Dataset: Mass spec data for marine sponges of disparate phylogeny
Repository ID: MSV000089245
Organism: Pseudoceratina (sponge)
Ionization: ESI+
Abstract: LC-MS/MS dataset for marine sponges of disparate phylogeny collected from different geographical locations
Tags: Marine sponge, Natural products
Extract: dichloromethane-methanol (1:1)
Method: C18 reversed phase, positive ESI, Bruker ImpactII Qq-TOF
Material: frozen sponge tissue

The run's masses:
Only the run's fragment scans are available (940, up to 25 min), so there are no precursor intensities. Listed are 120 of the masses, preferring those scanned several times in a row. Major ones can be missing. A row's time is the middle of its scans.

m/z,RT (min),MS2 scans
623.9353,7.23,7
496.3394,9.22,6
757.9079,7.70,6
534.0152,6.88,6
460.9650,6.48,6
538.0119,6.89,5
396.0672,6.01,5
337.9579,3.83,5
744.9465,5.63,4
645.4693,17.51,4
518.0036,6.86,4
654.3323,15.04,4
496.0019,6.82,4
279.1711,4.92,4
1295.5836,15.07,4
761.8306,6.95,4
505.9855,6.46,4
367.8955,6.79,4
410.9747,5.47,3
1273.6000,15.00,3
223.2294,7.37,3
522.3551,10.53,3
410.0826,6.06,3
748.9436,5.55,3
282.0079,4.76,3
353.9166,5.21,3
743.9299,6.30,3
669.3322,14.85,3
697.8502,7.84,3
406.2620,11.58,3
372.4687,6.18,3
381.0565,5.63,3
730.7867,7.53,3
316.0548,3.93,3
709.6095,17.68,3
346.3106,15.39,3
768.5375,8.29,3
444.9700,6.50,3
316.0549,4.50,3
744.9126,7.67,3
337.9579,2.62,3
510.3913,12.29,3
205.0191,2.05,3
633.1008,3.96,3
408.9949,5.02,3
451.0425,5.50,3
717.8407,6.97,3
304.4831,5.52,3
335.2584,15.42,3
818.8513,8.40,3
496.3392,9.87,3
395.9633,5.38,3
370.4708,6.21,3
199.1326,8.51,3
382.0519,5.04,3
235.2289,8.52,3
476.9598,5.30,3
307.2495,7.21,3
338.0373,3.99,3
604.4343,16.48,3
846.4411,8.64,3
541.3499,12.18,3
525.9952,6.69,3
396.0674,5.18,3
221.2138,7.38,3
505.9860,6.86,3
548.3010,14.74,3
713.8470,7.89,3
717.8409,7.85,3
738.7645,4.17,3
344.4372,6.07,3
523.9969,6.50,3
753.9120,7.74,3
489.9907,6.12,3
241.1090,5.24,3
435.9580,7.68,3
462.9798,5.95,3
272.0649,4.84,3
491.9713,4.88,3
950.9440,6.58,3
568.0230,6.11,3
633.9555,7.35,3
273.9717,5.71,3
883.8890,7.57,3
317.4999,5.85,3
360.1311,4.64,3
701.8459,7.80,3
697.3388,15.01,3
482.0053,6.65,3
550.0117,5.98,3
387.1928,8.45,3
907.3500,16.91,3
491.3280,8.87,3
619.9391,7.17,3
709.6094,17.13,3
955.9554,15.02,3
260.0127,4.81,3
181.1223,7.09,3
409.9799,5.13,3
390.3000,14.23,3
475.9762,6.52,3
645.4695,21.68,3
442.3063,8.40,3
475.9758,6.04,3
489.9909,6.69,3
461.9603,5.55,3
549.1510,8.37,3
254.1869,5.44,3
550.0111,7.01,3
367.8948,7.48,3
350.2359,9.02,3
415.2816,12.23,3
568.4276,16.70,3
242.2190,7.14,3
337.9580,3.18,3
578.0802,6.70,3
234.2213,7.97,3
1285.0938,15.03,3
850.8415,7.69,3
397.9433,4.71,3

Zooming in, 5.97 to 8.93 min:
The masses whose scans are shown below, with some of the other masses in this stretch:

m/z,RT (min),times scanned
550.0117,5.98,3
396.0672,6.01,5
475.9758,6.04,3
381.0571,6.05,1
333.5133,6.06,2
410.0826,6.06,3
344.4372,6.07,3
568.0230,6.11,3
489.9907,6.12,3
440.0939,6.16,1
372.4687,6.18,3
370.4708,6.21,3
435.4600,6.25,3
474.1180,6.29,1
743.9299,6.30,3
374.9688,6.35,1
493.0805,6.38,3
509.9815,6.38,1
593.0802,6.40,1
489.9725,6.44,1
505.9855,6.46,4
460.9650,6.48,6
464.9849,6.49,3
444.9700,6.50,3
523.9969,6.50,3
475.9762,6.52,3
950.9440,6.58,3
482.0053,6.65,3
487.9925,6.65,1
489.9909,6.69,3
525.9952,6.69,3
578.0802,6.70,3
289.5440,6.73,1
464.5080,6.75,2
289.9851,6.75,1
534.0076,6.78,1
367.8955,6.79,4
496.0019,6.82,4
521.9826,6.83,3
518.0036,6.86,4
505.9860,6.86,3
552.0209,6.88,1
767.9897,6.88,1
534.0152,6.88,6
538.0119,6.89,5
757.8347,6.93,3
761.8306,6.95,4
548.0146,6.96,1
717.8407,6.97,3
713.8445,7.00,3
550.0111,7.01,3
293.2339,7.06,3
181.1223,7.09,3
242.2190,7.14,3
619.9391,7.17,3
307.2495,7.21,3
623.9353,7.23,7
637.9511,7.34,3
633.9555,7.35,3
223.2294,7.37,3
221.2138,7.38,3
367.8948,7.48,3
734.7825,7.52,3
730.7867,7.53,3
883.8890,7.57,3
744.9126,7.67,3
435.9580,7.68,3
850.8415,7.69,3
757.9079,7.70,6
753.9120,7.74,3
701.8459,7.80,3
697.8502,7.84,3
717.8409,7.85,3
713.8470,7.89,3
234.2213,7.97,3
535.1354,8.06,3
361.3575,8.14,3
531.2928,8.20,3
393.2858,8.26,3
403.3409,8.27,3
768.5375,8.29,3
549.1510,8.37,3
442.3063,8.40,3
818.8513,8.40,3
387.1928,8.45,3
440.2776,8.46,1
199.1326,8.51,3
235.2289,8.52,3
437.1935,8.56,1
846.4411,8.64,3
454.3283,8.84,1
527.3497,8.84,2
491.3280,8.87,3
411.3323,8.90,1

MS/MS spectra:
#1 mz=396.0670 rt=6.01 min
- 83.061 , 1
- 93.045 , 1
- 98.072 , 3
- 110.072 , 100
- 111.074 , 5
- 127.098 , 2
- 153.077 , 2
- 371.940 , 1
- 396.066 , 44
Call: Likely formula C15H18BrN5O3 ([M+H]+, ion C15H19BrN5O3+). Confidence 0.76.
Chance of each structure for C15H18BrN5O3 [M+H]+: COc1ccc(CC(=NO)C(=O)NCCc2c[nH]c(=N)[nH]2)cc1Br (in silico), p=0.14 | none of these, p=0.86

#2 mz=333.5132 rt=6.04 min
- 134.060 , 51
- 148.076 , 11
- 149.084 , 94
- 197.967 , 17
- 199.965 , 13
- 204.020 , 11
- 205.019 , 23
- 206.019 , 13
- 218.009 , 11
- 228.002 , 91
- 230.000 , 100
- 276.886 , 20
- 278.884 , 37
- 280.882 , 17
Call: No confident match or formula.

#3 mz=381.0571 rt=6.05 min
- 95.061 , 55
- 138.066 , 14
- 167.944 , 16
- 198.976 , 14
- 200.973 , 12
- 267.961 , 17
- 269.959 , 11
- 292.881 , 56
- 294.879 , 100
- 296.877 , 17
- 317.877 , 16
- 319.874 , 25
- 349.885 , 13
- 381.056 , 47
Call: Peaks explained: 267.961 C10H7BrNO3+, 198.976 C8H8BrO+, 167.944 C6H3BrN+, 95.061 C5H7N2+. Composition C15H18BrN4O3+; not identified further. Much of the strong signal is not assigned to this ion.

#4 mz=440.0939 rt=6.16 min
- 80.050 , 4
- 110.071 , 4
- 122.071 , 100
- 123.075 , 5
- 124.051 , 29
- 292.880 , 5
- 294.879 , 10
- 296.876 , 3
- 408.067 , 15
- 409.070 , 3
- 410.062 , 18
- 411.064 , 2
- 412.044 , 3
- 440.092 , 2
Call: Mass differences fit CH4O to 408.067. Fragments with one fitting formula: 122.071 C6H8N3+. Tentative formulas, best first: C21H19ClN5O2S+, score 0.14.

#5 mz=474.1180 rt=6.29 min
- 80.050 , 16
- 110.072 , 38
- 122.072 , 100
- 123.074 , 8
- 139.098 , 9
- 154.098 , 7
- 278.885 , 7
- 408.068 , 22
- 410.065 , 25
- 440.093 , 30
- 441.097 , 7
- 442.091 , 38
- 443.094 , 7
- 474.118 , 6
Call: Mass differences fit CH4O to 442.091. Fragments with one fitting formula: 80.050 C5H6N+.

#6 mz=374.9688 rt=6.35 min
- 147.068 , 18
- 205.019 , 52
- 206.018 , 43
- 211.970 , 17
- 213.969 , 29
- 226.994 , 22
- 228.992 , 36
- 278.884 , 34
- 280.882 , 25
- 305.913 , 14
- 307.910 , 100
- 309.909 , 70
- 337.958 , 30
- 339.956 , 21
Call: Reads as inorganic or metal-containing ion. Confidence 0.65.

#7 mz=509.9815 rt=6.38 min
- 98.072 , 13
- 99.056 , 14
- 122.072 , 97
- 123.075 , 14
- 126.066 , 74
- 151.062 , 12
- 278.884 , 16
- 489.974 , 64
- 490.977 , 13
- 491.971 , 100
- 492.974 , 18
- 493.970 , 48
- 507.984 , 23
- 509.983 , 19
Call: Peaks explained: 491.971 C16H8BrFN7O6+, 489.974 C16H9BrN7O7+. Precursor ion composition C16H10BrFN7O7+; no structure assigned.

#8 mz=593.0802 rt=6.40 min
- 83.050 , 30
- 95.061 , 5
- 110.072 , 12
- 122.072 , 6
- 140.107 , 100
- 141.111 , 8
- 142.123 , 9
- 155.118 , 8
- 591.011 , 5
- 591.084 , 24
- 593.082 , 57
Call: Fragments with one fitting formula: 155.118 C8H15N2O+, 142.123 C8H16NO+, 140.107 C8H14NO+, 83.050 C5H7O+.

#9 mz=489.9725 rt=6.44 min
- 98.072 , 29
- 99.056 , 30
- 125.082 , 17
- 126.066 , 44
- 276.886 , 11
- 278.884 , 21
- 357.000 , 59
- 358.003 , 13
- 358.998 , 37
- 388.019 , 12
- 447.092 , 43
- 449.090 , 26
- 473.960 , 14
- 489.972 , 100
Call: Assigned ions: 126.066 C5H8N3O+, 99.056 C4H7N2O+. Best ion formula, uncertain: C15H18Br2N5O4+.

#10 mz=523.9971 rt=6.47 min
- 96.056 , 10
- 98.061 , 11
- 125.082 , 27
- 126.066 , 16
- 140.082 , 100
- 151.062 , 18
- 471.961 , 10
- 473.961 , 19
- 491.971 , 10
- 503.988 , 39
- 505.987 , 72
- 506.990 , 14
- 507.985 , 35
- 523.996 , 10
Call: Fragment formulas: 505.987 C17H10BrFN7O6+, 503.988 C17H11BrN7O7+. Level 4: C17H12BrFN7O7+.

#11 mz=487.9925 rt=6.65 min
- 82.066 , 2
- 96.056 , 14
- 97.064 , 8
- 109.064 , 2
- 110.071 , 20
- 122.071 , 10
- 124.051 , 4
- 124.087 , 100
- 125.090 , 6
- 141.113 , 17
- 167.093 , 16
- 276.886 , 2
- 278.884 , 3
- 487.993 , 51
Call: Likely formula C16H19Br2N5O3 ([M+H]+, ion C16H20Br2N5O3+). Confidence 0.98. Class: Phenol ethers.
Chance of each structure for C16H19Br2N5O3 [M+H]+: COc1c(Br)cc(CC(=NO)C(=O)NCCCc2c[nH]c(N)n2)cc1Br (in silico), p=0.17 | none of these, p=0.83

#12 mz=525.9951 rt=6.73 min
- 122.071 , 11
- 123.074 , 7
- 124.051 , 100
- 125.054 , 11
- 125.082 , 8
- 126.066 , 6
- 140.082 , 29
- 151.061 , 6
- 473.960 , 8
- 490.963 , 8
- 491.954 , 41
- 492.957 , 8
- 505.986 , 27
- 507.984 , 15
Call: Mass differences fit H2O to 507.984. Fragments with one fitting formula: 126.066 C5H8N3O+.

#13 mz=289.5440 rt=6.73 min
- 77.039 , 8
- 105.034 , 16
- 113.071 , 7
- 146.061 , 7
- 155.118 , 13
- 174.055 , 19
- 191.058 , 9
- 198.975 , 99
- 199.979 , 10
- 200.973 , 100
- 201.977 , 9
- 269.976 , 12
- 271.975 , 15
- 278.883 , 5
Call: Reads as inorganic or metal-containing ion. Confidence 0.80.

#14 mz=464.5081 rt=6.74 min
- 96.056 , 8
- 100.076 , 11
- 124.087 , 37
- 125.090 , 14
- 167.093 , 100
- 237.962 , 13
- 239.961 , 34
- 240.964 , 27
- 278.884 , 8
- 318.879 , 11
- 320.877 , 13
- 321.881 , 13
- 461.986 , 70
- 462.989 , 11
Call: Fragments with one fitting formula: 124.087 C6H10N3+, 100.076 C5H10NO+.

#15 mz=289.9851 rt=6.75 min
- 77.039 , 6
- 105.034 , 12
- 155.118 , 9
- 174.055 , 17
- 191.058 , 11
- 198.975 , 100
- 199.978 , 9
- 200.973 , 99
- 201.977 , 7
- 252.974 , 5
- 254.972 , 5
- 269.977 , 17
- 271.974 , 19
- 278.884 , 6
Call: Mass differences fit H2O to 271.974. Fragments with one fitting formula: 77.039 C6H5+.

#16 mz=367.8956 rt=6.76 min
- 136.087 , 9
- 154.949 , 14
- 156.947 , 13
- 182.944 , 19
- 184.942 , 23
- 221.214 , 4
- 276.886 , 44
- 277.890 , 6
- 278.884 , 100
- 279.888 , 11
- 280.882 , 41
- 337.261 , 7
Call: Reads as inorganic or metal-containing ion. Confidence 0.80.

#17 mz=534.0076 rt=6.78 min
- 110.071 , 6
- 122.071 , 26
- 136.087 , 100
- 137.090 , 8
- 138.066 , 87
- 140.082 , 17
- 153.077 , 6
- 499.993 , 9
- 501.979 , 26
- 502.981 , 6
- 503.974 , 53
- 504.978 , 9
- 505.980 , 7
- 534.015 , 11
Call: Fragments with one fitting formula: 136.087 C7H10N3+.

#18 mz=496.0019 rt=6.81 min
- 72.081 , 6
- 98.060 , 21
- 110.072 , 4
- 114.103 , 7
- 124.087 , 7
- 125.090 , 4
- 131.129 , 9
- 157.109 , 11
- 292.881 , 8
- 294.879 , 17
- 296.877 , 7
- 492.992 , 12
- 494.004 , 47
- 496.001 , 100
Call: Fragments with one fitting formula: 131.129 C5H15N4+, 98.060 C5H8NO+, 72.081 C4H10N+.

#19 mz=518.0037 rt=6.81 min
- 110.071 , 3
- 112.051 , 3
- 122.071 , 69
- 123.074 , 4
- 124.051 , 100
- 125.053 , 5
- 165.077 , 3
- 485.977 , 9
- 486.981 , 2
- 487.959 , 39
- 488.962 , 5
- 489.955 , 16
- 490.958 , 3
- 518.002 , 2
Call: Fragments: 485.977 C16H18Br2N5O3+, 124.051 C5H6N3O+, 122.071 C6H8N3+. Best ion formula, uncertain: C17H22Br2N5O4+. Confidence 0.59.

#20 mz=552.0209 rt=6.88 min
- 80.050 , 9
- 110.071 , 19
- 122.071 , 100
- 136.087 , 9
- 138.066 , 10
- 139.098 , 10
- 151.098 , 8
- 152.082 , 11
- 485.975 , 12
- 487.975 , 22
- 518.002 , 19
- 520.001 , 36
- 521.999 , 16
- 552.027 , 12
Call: Fragments with one fitting formula: 152.082 C7H10N3O+, 139.098 C6H11N4+, 138.066 C6H8N3O+, 80.050 C5H6N+.

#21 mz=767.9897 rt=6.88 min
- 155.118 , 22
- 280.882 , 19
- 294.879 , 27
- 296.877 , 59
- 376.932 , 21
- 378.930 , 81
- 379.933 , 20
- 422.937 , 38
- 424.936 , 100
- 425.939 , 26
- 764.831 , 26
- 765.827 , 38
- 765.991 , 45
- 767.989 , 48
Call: No annotation.

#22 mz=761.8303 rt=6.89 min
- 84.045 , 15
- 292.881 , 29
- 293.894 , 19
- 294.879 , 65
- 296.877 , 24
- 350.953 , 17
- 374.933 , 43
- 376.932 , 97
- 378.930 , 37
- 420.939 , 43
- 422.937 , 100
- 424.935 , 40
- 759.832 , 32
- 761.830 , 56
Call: Fragments with one fitting formula: 84.045 C4H6NO+.

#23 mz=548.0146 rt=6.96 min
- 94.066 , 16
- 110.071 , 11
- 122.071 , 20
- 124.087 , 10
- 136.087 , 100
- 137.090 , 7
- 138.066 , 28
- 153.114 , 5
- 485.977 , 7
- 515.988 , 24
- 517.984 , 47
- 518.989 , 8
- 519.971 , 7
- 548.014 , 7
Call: Assigned ions: 138.066 C6H8N3O+, 136.087 C7H10N3+. Likely formula C18H23Br2N5O5 ([M+H]+, ion C18H24Br2N5O5+). Confidence 0.90.

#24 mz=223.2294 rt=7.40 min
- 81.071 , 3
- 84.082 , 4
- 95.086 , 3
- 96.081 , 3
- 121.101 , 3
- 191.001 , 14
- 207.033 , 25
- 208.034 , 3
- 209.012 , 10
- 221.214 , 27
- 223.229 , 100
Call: Not annotated.

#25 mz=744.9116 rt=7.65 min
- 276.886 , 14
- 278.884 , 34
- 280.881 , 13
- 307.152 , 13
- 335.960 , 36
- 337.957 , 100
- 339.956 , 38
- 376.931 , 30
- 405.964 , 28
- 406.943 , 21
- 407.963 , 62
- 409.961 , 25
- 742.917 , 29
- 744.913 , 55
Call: No confident match or formula.

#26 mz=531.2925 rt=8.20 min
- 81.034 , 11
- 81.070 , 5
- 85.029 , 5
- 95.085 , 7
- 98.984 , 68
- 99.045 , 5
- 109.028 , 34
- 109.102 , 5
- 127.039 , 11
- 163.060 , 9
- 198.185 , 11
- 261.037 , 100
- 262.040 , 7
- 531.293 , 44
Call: Fragments with one fitting formula: 109.102 C8H13+, 99.045 C5H7O2+, 95.085 C7H11+, 81.070 C6H9+, 81.034 C5H5O+. Tentative formulas, best first: C28H44NaO8+, score 0.20.

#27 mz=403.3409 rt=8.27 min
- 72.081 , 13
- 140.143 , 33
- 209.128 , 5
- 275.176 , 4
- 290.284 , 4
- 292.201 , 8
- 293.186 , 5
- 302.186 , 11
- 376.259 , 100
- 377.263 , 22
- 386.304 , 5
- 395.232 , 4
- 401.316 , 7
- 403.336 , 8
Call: Fragments with one fitting formula: 140.143 C9H18N+, 72.081 C4H10N+.

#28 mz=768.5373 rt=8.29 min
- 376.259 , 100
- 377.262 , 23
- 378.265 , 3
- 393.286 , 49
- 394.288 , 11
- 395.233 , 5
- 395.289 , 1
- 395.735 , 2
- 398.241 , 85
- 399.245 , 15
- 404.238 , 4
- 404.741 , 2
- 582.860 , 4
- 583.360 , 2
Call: [2M+NH4]+ of C21H33N3O3; best candidate, uncertain: CC(C)(C)C(=O)Nc1cc(NC(=O)C(C)(C)C)cc(NC(=O)C(C)(C)C)c1. Confidence 0.64. Class: Benzene and substituted derivatives. This ion alone may not settle the call.

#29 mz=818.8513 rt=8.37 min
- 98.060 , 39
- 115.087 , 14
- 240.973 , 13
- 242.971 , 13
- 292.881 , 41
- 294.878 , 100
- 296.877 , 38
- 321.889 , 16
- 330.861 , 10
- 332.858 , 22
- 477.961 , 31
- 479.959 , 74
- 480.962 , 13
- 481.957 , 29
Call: Fragments with one fitting formula: 115.087 C5H11N2O+, 98.060 C5H8NO+.

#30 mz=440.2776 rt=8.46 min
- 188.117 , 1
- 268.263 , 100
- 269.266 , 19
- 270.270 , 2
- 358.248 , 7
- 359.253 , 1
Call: Assigned product ions: 358.248 C19H37NO3P+, 268.263 C17H34NO+. Best ion formula, uncertain: C20H43NO7P+. Confidence 0.89. Class: Glycerophospholipids.

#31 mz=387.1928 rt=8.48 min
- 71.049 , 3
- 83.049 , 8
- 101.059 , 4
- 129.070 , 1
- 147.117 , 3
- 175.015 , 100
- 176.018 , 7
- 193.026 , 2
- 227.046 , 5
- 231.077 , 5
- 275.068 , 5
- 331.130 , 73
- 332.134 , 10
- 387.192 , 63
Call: Mass differences fit C4H8 to 331.130. Assigned product ions: 331.130 C15H24O6P+, 275.068 C11H16O6P+, 231.077 C10H16O4P+, 227.046 C10H12O4P+, 175.015 C6H8O4P+, 83.049 C5H7O+. Best ion formula, uncertain: C19H32O6P+. Confidence 0.66.
Chance of each structure for C19H31O6P [M+H]+: CC(C)(C)c1ccc(OP2(=O)OCC(CO)(CO)CO2)c(C(C)(C)C)c1 (in silico), p=0.18 | none of these, p=0.82

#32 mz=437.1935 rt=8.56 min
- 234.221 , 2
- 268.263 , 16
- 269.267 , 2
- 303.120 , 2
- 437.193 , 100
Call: Best ion formula, uncertain: C24H30NaO6+. This ion alone may not settle the call.

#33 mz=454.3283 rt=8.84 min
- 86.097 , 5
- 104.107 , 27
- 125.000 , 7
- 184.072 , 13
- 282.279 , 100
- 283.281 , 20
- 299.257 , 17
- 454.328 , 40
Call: Tentatively the lipid LPC O-14:0 (C22H48NO6P, [M+H]+). A better scan would help confirm this. Confidence 0.68.

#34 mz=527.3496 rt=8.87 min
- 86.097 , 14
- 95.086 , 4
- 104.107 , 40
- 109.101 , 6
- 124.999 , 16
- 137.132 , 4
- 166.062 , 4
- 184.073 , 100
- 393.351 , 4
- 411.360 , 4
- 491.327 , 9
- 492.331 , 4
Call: Fragments with one fitting formula: 109.101 C8H13+, 104.107 C5H14NO+, 86.097 C5H12N+.

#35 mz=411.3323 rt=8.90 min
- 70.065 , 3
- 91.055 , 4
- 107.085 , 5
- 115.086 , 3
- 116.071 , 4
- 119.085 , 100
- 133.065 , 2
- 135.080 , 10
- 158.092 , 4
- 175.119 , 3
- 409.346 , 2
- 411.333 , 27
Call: Best ion formula, uncertain: C22H43N4O3+. This ion alone may not settle the call. Confidence 0.89.

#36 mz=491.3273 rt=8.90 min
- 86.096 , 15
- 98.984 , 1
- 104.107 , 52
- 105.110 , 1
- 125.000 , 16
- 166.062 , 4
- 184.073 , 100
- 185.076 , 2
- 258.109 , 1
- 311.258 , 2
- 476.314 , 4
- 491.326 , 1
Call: Tentatively the lipid SM 19:2;O2 (C24H47N2O6P, [M+H]+). Confidence 0.66.

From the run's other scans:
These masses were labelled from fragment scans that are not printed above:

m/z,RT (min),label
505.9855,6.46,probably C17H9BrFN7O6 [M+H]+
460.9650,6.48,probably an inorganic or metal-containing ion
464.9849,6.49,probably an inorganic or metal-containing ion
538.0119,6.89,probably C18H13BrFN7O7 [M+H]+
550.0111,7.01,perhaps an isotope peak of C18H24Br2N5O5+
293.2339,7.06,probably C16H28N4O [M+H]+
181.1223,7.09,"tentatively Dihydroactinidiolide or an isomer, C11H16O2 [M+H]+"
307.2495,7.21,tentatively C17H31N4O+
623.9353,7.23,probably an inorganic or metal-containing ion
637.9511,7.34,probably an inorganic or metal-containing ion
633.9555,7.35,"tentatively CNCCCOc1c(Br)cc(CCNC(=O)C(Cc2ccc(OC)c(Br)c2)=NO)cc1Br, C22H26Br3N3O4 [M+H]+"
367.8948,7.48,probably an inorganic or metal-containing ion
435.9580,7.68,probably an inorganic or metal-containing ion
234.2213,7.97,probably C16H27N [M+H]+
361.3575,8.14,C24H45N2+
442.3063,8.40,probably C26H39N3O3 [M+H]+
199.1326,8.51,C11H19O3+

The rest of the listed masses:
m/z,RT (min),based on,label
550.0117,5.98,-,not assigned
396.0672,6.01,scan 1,probably C15H18BrN5O3 [M+H]+
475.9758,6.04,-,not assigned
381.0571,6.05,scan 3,probably C15H18BrN4O3+ (the spectrum may be mixed)
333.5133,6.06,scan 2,not assigned
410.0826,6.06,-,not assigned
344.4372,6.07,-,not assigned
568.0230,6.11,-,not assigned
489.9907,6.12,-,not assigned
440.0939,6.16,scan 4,not assigned
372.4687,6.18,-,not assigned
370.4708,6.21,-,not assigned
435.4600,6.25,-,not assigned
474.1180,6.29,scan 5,not assigned
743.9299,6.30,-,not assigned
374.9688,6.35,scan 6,probably an inorganic or metal-containing ion
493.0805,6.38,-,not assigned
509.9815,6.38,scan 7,C16H10BrFN7O7+
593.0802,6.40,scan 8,not assigned
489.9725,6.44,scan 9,tentatively C15H18Br2N5O4+
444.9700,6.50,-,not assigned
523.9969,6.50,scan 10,C17H12BrFN7O7+
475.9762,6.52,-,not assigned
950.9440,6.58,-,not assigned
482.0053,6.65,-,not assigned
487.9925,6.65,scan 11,probably C16H19Br2N5O3 [M+H]+
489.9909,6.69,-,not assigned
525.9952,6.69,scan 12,not assigned
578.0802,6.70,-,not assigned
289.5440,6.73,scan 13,probably an inorganic or metal-containing ion
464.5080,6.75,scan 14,not assigned
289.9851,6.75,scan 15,not assigned
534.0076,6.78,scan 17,not assigned
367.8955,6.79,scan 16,probably an inorganic or metal-containing ion
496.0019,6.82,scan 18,not assigned
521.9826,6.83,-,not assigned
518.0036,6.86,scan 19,tentatively C17H22Br2N5O4+
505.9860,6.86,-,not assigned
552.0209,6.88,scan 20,not assigned
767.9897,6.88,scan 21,not assigned
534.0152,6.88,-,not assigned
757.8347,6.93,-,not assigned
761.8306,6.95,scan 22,not assigned
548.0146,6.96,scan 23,probably C18H23Br2N5O5 [M+H]+
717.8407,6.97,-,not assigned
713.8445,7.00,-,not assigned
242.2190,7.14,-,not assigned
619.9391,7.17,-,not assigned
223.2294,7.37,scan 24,not assigned
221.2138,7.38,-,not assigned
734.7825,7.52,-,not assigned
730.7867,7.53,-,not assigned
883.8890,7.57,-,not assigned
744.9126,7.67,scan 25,not assigned
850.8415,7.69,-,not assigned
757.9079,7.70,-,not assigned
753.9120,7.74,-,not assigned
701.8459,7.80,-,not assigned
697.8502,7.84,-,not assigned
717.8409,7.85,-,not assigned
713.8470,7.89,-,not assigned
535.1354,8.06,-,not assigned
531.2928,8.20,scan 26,not assigned
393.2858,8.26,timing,"probably [M+NH4]+ of the molecule that gives 768.5375 (C21H33N3O3), usually a lab contaminant"
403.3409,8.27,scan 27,not assigned
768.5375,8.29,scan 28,"tentatively CC(C)(C)C(=O)Nc1cc(NC(=O)C(C)(C)C)cc(NC(=O)C(C)(C)C)c1, C21H33N3O3 [2M+NH4]+, usually a lab contaminant"
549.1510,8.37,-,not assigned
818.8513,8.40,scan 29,not assigned
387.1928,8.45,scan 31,tentatively C19H32O6P+
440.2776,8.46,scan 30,tentatively C20H43NO7P+
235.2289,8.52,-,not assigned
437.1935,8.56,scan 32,tentatively C24H30NaO6+
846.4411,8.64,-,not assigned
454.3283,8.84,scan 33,"tentatively LPC O-14:0, C22H48NO6P [M+H]+"
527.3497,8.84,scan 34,not assigned
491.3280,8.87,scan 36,"tentatively SM 19:2;O2, C24H47N2O6P [M+H]+"
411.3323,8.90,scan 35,tentatively C22H43N4O3+

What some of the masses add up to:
- At 8.29 min, 2 masses probably come from one molecule, tentatively CC(C)(C)C(=O)Nc1cc(NC(=O)C(C)(C)C)cc(NC(=O)C(C)(C)C)c1 (C21H33N3O3), usually a lab contaminant: 768.5375 [2M+NH4]+ and 393.2858 [M+NH4]+.